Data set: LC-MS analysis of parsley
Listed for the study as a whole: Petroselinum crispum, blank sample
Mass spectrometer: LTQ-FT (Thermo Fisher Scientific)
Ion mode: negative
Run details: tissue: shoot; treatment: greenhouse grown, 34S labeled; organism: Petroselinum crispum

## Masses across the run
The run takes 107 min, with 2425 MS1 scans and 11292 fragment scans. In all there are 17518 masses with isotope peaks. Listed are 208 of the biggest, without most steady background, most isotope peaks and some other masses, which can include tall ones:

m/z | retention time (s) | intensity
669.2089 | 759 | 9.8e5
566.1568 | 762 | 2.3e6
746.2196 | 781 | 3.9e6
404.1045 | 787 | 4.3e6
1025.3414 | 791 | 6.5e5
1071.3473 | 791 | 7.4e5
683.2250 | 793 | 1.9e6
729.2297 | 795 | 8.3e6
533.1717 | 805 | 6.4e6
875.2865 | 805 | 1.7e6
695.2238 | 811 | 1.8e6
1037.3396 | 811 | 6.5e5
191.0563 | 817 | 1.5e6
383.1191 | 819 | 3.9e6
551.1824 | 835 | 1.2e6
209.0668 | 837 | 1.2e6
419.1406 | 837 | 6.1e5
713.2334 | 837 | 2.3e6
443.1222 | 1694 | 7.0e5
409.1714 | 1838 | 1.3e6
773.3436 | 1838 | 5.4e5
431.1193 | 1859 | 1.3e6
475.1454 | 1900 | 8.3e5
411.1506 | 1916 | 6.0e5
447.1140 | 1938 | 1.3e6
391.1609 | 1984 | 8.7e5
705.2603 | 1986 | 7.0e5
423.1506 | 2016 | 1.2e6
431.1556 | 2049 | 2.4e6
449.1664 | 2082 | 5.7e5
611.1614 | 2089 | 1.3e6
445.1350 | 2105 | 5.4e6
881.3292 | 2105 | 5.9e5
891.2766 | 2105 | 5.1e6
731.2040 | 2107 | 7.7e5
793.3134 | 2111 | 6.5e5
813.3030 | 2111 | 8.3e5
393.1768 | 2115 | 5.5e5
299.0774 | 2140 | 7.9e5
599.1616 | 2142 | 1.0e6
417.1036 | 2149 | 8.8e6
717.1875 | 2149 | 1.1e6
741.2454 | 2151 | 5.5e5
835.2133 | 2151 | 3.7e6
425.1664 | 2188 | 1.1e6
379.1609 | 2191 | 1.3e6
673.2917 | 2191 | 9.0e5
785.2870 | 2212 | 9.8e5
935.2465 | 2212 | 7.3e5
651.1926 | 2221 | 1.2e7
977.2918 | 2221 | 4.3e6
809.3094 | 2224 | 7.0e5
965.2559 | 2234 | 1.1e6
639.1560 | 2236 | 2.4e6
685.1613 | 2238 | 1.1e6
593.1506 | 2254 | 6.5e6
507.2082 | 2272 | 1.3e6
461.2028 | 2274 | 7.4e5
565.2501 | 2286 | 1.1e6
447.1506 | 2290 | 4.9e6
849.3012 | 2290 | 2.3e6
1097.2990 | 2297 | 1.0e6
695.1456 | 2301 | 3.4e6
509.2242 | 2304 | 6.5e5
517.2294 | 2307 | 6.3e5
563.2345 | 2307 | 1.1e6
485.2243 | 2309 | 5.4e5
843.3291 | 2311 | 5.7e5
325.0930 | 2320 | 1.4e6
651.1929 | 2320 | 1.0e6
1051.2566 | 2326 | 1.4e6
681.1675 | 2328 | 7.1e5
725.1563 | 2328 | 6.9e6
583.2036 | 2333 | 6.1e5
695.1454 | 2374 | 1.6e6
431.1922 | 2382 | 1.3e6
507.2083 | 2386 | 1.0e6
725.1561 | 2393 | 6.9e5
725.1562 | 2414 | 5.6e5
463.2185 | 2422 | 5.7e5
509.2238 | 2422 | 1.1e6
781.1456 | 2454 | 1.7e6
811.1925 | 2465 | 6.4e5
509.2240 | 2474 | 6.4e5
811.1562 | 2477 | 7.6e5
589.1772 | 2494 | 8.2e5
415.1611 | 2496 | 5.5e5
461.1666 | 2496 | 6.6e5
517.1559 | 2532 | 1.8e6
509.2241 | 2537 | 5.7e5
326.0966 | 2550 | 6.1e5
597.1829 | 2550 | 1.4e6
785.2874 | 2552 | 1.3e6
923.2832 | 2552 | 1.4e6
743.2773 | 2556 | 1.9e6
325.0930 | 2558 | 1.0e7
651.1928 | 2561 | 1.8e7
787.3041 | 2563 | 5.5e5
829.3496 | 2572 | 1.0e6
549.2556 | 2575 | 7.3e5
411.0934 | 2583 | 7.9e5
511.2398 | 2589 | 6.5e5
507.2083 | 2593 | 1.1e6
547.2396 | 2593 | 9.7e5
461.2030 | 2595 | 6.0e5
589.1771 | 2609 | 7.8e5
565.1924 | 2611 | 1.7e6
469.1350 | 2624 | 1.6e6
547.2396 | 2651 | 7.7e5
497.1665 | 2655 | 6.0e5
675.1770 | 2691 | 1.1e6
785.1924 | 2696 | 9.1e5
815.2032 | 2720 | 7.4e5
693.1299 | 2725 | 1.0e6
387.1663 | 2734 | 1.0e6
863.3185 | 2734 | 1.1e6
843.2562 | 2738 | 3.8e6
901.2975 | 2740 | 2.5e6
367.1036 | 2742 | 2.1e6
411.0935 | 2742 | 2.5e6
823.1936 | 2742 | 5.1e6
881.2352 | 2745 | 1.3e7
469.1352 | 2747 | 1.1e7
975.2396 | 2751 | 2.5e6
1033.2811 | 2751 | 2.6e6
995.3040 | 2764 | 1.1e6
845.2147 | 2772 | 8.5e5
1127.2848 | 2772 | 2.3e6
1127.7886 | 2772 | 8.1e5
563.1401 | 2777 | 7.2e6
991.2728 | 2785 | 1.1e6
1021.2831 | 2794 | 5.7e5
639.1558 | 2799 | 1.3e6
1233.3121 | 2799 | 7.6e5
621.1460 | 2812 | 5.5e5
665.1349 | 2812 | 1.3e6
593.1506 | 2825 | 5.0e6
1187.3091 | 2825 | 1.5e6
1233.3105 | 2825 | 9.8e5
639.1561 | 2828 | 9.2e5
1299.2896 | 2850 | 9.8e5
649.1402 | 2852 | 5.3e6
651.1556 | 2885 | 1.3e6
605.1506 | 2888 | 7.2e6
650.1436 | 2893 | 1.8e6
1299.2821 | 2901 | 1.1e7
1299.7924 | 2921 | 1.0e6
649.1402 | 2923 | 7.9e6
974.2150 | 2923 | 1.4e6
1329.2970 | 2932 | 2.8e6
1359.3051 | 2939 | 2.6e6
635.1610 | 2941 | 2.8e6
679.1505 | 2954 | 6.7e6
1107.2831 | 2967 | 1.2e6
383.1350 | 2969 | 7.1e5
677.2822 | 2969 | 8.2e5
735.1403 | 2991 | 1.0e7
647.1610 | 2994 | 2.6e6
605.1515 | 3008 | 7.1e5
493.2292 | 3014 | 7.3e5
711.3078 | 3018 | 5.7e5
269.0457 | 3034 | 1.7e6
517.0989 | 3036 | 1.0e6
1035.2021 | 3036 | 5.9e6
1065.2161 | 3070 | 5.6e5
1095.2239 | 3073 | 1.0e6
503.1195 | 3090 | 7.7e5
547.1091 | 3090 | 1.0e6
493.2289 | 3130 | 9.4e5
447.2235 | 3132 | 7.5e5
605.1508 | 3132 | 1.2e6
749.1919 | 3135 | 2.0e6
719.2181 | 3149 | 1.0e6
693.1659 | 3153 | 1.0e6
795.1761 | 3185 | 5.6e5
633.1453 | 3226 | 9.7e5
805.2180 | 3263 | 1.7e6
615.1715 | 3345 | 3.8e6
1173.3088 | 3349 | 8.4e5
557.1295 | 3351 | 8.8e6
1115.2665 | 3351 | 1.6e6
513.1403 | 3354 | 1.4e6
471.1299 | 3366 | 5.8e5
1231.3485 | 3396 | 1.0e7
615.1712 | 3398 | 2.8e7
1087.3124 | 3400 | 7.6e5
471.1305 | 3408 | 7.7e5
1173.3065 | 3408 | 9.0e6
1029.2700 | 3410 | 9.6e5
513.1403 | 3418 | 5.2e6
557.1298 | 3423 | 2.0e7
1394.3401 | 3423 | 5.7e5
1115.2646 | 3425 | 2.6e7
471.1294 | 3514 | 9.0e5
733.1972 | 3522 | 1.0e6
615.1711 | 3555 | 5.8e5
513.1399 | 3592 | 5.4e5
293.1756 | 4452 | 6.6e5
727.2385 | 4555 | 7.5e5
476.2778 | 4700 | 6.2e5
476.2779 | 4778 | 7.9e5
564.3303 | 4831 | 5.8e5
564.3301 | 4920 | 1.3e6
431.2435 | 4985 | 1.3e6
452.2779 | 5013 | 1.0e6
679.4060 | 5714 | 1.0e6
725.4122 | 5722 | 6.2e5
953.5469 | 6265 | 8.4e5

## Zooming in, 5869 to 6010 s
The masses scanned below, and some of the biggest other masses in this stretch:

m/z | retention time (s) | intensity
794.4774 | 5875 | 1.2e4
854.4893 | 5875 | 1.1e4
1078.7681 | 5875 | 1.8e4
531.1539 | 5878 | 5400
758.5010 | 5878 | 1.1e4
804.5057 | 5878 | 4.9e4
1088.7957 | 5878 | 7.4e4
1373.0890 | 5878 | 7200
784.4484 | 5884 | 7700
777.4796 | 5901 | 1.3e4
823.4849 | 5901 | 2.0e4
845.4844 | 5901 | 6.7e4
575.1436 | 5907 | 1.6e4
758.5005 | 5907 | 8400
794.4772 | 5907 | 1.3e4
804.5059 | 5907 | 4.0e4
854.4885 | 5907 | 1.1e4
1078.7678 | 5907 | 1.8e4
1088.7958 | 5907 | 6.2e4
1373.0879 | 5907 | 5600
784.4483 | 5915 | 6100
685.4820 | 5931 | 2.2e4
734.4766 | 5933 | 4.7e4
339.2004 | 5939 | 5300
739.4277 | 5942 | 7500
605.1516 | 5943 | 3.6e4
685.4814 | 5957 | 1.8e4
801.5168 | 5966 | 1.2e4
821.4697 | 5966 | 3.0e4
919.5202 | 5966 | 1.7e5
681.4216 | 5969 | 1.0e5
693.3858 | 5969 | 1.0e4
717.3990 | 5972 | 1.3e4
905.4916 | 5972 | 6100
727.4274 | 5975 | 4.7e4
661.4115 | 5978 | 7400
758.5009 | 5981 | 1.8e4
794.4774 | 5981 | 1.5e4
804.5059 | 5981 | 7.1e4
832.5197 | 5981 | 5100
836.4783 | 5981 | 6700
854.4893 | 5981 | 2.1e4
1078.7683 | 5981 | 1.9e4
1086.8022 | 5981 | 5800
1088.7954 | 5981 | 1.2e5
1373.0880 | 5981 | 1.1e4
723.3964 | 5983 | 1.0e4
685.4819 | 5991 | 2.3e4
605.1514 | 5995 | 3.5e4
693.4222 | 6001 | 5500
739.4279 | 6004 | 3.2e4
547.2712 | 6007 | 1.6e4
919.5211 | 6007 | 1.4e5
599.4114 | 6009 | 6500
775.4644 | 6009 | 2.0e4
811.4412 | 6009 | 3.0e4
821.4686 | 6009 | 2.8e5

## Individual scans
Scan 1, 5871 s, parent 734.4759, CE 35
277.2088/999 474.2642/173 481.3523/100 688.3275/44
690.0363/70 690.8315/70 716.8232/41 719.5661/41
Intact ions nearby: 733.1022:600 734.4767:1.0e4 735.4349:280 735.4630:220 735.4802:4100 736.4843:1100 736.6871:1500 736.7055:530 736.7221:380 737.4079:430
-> Tentatively the lipid PE 36:6 (C41H70NO8P, [M-H]-).
Peak assignments:
- 474.2642 C23H41NO7P-

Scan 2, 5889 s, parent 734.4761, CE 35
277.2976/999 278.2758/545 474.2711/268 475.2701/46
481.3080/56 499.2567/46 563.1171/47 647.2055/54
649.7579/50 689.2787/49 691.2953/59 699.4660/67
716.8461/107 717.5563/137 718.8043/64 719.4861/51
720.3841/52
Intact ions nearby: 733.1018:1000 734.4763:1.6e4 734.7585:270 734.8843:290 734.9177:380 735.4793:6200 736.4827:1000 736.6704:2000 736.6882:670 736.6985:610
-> Best ion formula, uncertain: C41H69NO8P-. Some main peaks are unassigned, so the spectrum may be mixed.

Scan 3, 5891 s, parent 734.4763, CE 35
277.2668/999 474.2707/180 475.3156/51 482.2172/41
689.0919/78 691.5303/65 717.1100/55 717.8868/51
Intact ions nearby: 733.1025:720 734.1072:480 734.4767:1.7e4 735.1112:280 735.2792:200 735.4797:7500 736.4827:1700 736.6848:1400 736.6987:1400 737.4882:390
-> Tentatively the lipid PE 36:6 (C41H70NO8P, [M-H]-).

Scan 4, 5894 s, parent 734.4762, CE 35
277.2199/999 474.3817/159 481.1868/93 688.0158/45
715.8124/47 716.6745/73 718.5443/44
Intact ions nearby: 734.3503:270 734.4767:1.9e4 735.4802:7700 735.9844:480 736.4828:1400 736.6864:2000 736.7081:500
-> Best ion formula, uncertain: C41H69NO8P-.

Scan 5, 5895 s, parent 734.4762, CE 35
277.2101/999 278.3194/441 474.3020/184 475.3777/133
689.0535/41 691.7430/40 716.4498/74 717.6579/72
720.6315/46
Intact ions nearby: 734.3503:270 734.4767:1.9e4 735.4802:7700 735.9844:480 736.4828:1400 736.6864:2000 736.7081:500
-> Probably PE 36:6, C41H70NO8P, as [M-H]-. A better scan would help confirm this.
Peak assignments:
- 475.3777 C30H51O4-

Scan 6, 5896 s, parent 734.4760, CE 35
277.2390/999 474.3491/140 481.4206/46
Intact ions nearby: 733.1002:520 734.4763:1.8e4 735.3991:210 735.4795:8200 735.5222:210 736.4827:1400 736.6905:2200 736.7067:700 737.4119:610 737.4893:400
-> Probably PE 36:6, C41H70NO8P, as [M-H]-. A better scan would help confirm this.
Peak assignments:
- 277.2390 C15H33O4-

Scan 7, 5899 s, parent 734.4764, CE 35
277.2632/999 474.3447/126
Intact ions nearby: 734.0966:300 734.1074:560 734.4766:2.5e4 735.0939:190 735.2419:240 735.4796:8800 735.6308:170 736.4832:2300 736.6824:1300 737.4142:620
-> Best ion formula, uncertain: C41H69NO8P-. Some main peaks are unassigned, so the spectrum may be mixed.

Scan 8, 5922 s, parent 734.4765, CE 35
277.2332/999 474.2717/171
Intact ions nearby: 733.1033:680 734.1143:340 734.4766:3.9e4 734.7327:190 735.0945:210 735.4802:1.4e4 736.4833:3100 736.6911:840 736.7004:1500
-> Best ion formula, uncertain: C41H69NO8P-. A better scan would help confirm this. Some main peaks are unassigned, so the spectrum may be mixed.

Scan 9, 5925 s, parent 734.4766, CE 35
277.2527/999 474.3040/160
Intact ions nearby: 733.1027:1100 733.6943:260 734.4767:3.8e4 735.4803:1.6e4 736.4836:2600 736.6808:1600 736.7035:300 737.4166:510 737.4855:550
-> Ion C41H69NO8P-, likely [M-H]- of C41H70NO8P; structure open. A better scan would help confirm this.
Peak assignments:
- 277.2527 C19H33O-

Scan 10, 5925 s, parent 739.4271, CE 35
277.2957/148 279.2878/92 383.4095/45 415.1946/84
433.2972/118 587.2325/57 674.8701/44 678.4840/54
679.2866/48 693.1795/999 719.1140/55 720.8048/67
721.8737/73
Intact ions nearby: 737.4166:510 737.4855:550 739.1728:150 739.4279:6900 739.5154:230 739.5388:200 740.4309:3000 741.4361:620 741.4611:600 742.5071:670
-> Best ion formula, uncertain: C39H63O13-. Some main peaks are unassigned, so the spectrum may be mixed.

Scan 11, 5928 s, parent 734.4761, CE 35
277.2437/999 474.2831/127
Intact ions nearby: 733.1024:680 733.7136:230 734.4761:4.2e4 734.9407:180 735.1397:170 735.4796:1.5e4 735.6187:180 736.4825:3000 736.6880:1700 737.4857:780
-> Best ion formula, uncertain: C41H69NO8P-. A better scan would help confirm this.

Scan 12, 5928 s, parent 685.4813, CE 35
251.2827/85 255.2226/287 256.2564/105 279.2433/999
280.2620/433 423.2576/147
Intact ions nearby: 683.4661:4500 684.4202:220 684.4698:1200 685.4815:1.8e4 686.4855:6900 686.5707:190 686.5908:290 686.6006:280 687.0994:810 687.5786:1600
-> Best ion formula, uncertain: C38H70O8P-. A better scan would help confirm this.

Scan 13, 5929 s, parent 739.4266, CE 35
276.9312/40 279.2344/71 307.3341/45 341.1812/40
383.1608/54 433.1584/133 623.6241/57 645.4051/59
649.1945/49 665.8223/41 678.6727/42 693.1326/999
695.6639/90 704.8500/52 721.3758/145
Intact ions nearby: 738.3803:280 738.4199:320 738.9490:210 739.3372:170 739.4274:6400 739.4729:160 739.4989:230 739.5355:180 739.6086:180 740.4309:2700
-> Best ion formula, uncertain: C39H63O13-. Some main peaks are unassigned, so the spectrum may be mixed.

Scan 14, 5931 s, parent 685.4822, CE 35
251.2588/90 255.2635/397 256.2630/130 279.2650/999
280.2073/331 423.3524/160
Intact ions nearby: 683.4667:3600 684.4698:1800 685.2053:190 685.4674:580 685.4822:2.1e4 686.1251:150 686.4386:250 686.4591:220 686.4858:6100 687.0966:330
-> Best ion formula, uncertain: C38H70O8P-. A better scan would help confirm this. Some main peaks are unassigned, so the spectrum may be mixed.

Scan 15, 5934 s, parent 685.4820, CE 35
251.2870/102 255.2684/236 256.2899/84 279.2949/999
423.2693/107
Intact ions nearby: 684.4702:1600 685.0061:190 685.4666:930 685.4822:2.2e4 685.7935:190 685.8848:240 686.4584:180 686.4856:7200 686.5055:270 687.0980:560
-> Best ion formula, uncertain: C38H70O8P-. A better scan would help confirm this. Some main peaks are unassigned, so the spectrum may be mixed.

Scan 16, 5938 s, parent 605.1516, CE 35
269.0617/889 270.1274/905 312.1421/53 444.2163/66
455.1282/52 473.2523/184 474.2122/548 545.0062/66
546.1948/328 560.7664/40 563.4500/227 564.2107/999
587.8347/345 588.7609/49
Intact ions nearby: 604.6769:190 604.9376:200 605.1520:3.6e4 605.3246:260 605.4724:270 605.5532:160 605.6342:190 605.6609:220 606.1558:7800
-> Best ion formula, uncertain: C28H29O15-. Some main peaks are unassigned, so the spectrum may be mixed.

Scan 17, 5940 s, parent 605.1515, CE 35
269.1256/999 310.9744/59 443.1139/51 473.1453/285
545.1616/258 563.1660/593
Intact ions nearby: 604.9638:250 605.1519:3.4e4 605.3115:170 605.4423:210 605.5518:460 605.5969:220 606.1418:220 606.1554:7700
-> Best ion formula, uncertain: C28H29O15-. A better scan would help confirm this.

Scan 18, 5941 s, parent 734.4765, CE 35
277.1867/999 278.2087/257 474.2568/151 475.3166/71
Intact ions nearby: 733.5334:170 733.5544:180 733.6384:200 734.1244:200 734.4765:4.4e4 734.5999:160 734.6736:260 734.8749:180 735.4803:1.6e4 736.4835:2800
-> Best ion formula, uncertain: C41H69NO8P-. A better scan would help confirm this.

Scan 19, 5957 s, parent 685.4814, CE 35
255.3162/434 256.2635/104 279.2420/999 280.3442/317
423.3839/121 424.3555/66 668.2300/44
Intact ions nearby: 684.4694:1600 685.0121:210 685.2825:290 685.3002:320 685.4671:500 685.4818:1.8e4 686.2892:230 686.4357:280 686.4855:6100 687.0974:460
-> The ion is C38H70O8P-. A better scan would help confirm this. Some main peaks are unassigned, so the spectrum may be mixed.

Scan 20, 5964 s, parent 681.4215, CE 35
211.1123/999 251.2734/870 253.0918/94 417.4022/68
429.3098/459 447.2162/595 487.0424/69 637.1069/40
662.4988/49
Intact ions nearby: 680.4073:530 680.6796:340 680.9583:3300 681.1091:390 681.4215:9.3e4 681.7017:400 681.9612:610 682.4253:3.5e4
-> Best ion formula, uncertain: C37H61O11-. This ion alone may not settle the call.
Peak assignments:
- 211.1123 C15H15O-
- 251.2734 C18H35-
- 253.0918 C9H17O8-

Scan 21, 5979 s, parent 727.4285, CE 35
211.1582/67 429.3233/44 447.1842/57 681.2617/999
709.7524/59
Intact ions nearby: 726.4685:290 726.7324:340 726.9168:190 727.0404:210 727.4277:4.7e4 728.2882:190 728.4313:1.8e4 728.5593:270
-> This mass peaks at the same time as that of scan 20, and the two masses fit one molecule, C37H62O11, as [M-H]- there and [M+HCOO]- here. The ion is then C38H63O13-.

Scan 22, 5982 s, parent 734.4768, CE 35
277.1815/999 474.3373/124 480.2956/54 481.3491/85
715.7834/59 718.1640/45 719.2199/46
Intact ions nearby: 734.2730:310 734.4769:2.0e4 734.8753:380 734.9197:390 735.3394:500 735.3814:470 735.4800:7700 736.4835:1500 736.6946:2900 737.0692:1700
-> Best ion formula, uncertain: C41H69NO8P-. A better scan would help confirm this.
Peak assignments:
- 277.1815 C17H25O3-
- 474.3373 C25H49NO5P-

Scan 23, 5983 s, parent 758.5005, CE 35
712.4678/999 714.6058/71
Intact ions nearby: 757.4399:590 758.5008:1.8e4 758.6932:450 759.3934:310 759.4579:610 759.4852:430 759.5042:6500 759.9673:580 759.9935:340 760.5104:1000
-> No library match. Ranked ion formulas (unconfirmed): C47H68NO7- 0.33; C40H73NO10P- 0.11.

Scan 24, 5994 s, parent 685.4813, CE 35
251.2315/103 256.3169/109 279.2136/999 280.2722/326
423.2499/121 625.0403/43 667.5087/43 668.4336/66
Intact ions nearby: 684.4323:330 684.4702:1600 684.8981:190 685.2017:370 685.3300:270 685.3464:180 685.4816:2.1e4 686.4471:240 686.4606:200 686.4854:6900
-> Best ion formula, uncertain: C38H70O8P-. A better scan would help confirm this.

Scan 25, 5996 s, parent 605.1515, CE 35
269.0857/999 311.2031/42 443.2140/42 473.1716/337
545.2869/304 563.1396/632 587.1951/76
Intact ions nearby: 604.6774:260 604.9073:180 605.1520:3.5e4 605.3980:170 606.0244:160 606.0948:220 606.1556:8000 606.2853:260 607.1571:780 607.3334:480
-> The ion is C28H29O15-. A better scan would help confirm this.

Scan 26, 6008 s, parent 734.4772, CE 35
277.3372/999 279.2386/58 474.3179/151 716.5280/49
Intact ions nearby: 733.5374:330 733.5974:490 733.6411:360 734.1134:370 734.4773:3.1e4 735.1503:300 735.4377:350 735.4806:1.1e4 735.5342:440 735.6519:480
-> Best ion formula, uncertain: C41H69NO8P-. A better scan would help confirm this. Some main peaks are unassigned, so the spectrum may be mixed.

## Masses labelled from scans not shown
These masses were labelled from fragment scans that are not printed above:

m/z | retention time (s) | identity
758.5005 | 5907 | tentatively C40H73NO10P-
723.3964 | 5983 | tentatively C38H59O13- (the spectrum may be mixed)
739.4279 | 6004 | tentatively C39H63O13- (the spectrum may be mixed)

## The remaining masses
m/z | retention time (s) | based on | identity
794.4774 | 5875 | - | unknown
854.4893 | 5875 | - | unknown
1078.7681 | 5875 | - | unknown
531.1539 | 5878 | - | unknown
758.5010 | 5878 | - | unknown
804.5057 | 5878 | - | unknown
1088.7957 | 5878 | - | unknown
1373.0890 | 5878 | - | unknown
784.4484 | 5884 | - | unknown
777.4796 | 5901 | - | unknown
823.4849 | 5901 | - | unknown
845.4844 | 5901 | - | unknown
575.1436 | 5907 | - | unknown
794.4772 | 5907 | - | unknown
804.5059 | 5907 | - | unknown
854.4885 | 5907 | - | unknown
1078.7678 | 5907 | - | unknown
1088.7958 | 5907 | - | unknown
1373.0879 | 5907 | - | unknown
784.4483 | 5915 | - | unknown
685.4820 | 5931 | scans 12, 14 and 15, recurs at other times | tentatively C38H70O8P- (perhaps background, or a peak's tail)
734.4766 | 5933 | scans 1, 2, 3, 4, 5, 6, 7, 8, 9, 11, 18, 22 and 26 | likely PE 36:6, C41H70NO8P [M-H]-
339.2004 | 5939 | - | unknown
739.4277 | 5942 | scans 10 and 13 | tentatively C39H63O13- (the spectrum may be mixed)
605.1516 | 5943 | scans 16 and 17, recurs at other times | tentatively C28H29O15- (the spectrum may be mixed) (perhaps background, or a peak's tail)
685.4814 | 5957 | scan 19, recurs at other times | probably C38H70O8P- (the spectrum may be mixed) (perhaps background, or a peak's tail)
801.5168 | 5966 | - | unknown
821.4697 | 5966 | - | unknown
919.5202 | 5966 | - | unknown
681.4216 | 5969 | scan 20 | tentatively C37H61O11-, which with 727.4274 and 717.3990 fits [M-H]- of C37H62O11
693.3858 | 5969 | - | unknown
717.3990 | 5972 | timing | probably [M+Cl]- of the molecule that gives 681.4216 (tentatively C37H62O11)
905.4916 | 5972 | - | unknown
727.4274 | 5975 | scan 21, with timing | probably [M+HCOO]- of the molecule that gives 681.4216 (tentatively C37H62O11)
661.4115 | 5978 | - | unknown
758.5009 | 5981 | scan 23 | unknown
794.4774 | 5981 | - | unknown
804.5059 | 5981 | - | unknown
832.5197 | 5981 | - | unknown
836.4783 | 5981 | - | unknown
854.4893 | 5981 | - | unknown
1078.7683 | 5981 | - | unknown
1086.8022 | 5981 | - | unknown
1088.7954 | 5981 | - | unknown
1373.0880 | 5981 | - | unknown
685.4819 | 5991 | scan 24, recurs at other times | tentatively C38H70O8P- (perhaps background, or a peak's tail)
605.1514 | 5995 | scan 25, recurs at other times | probably C28H29O15- (perhaps background, or a peak's tail)
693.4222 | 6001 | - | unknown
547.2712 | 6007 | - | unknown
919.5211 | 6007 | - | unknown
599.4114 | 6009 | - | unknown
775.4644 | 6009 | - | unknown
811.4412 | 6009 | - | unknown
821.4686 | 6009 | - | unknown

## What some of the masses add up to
- At 5969 s, 3 masses probably come from one molecule, C37H62O11: 681.4216 [M-H]-, 727.4274 [M+HCOO]- and 717.3990 [M+Cl]-.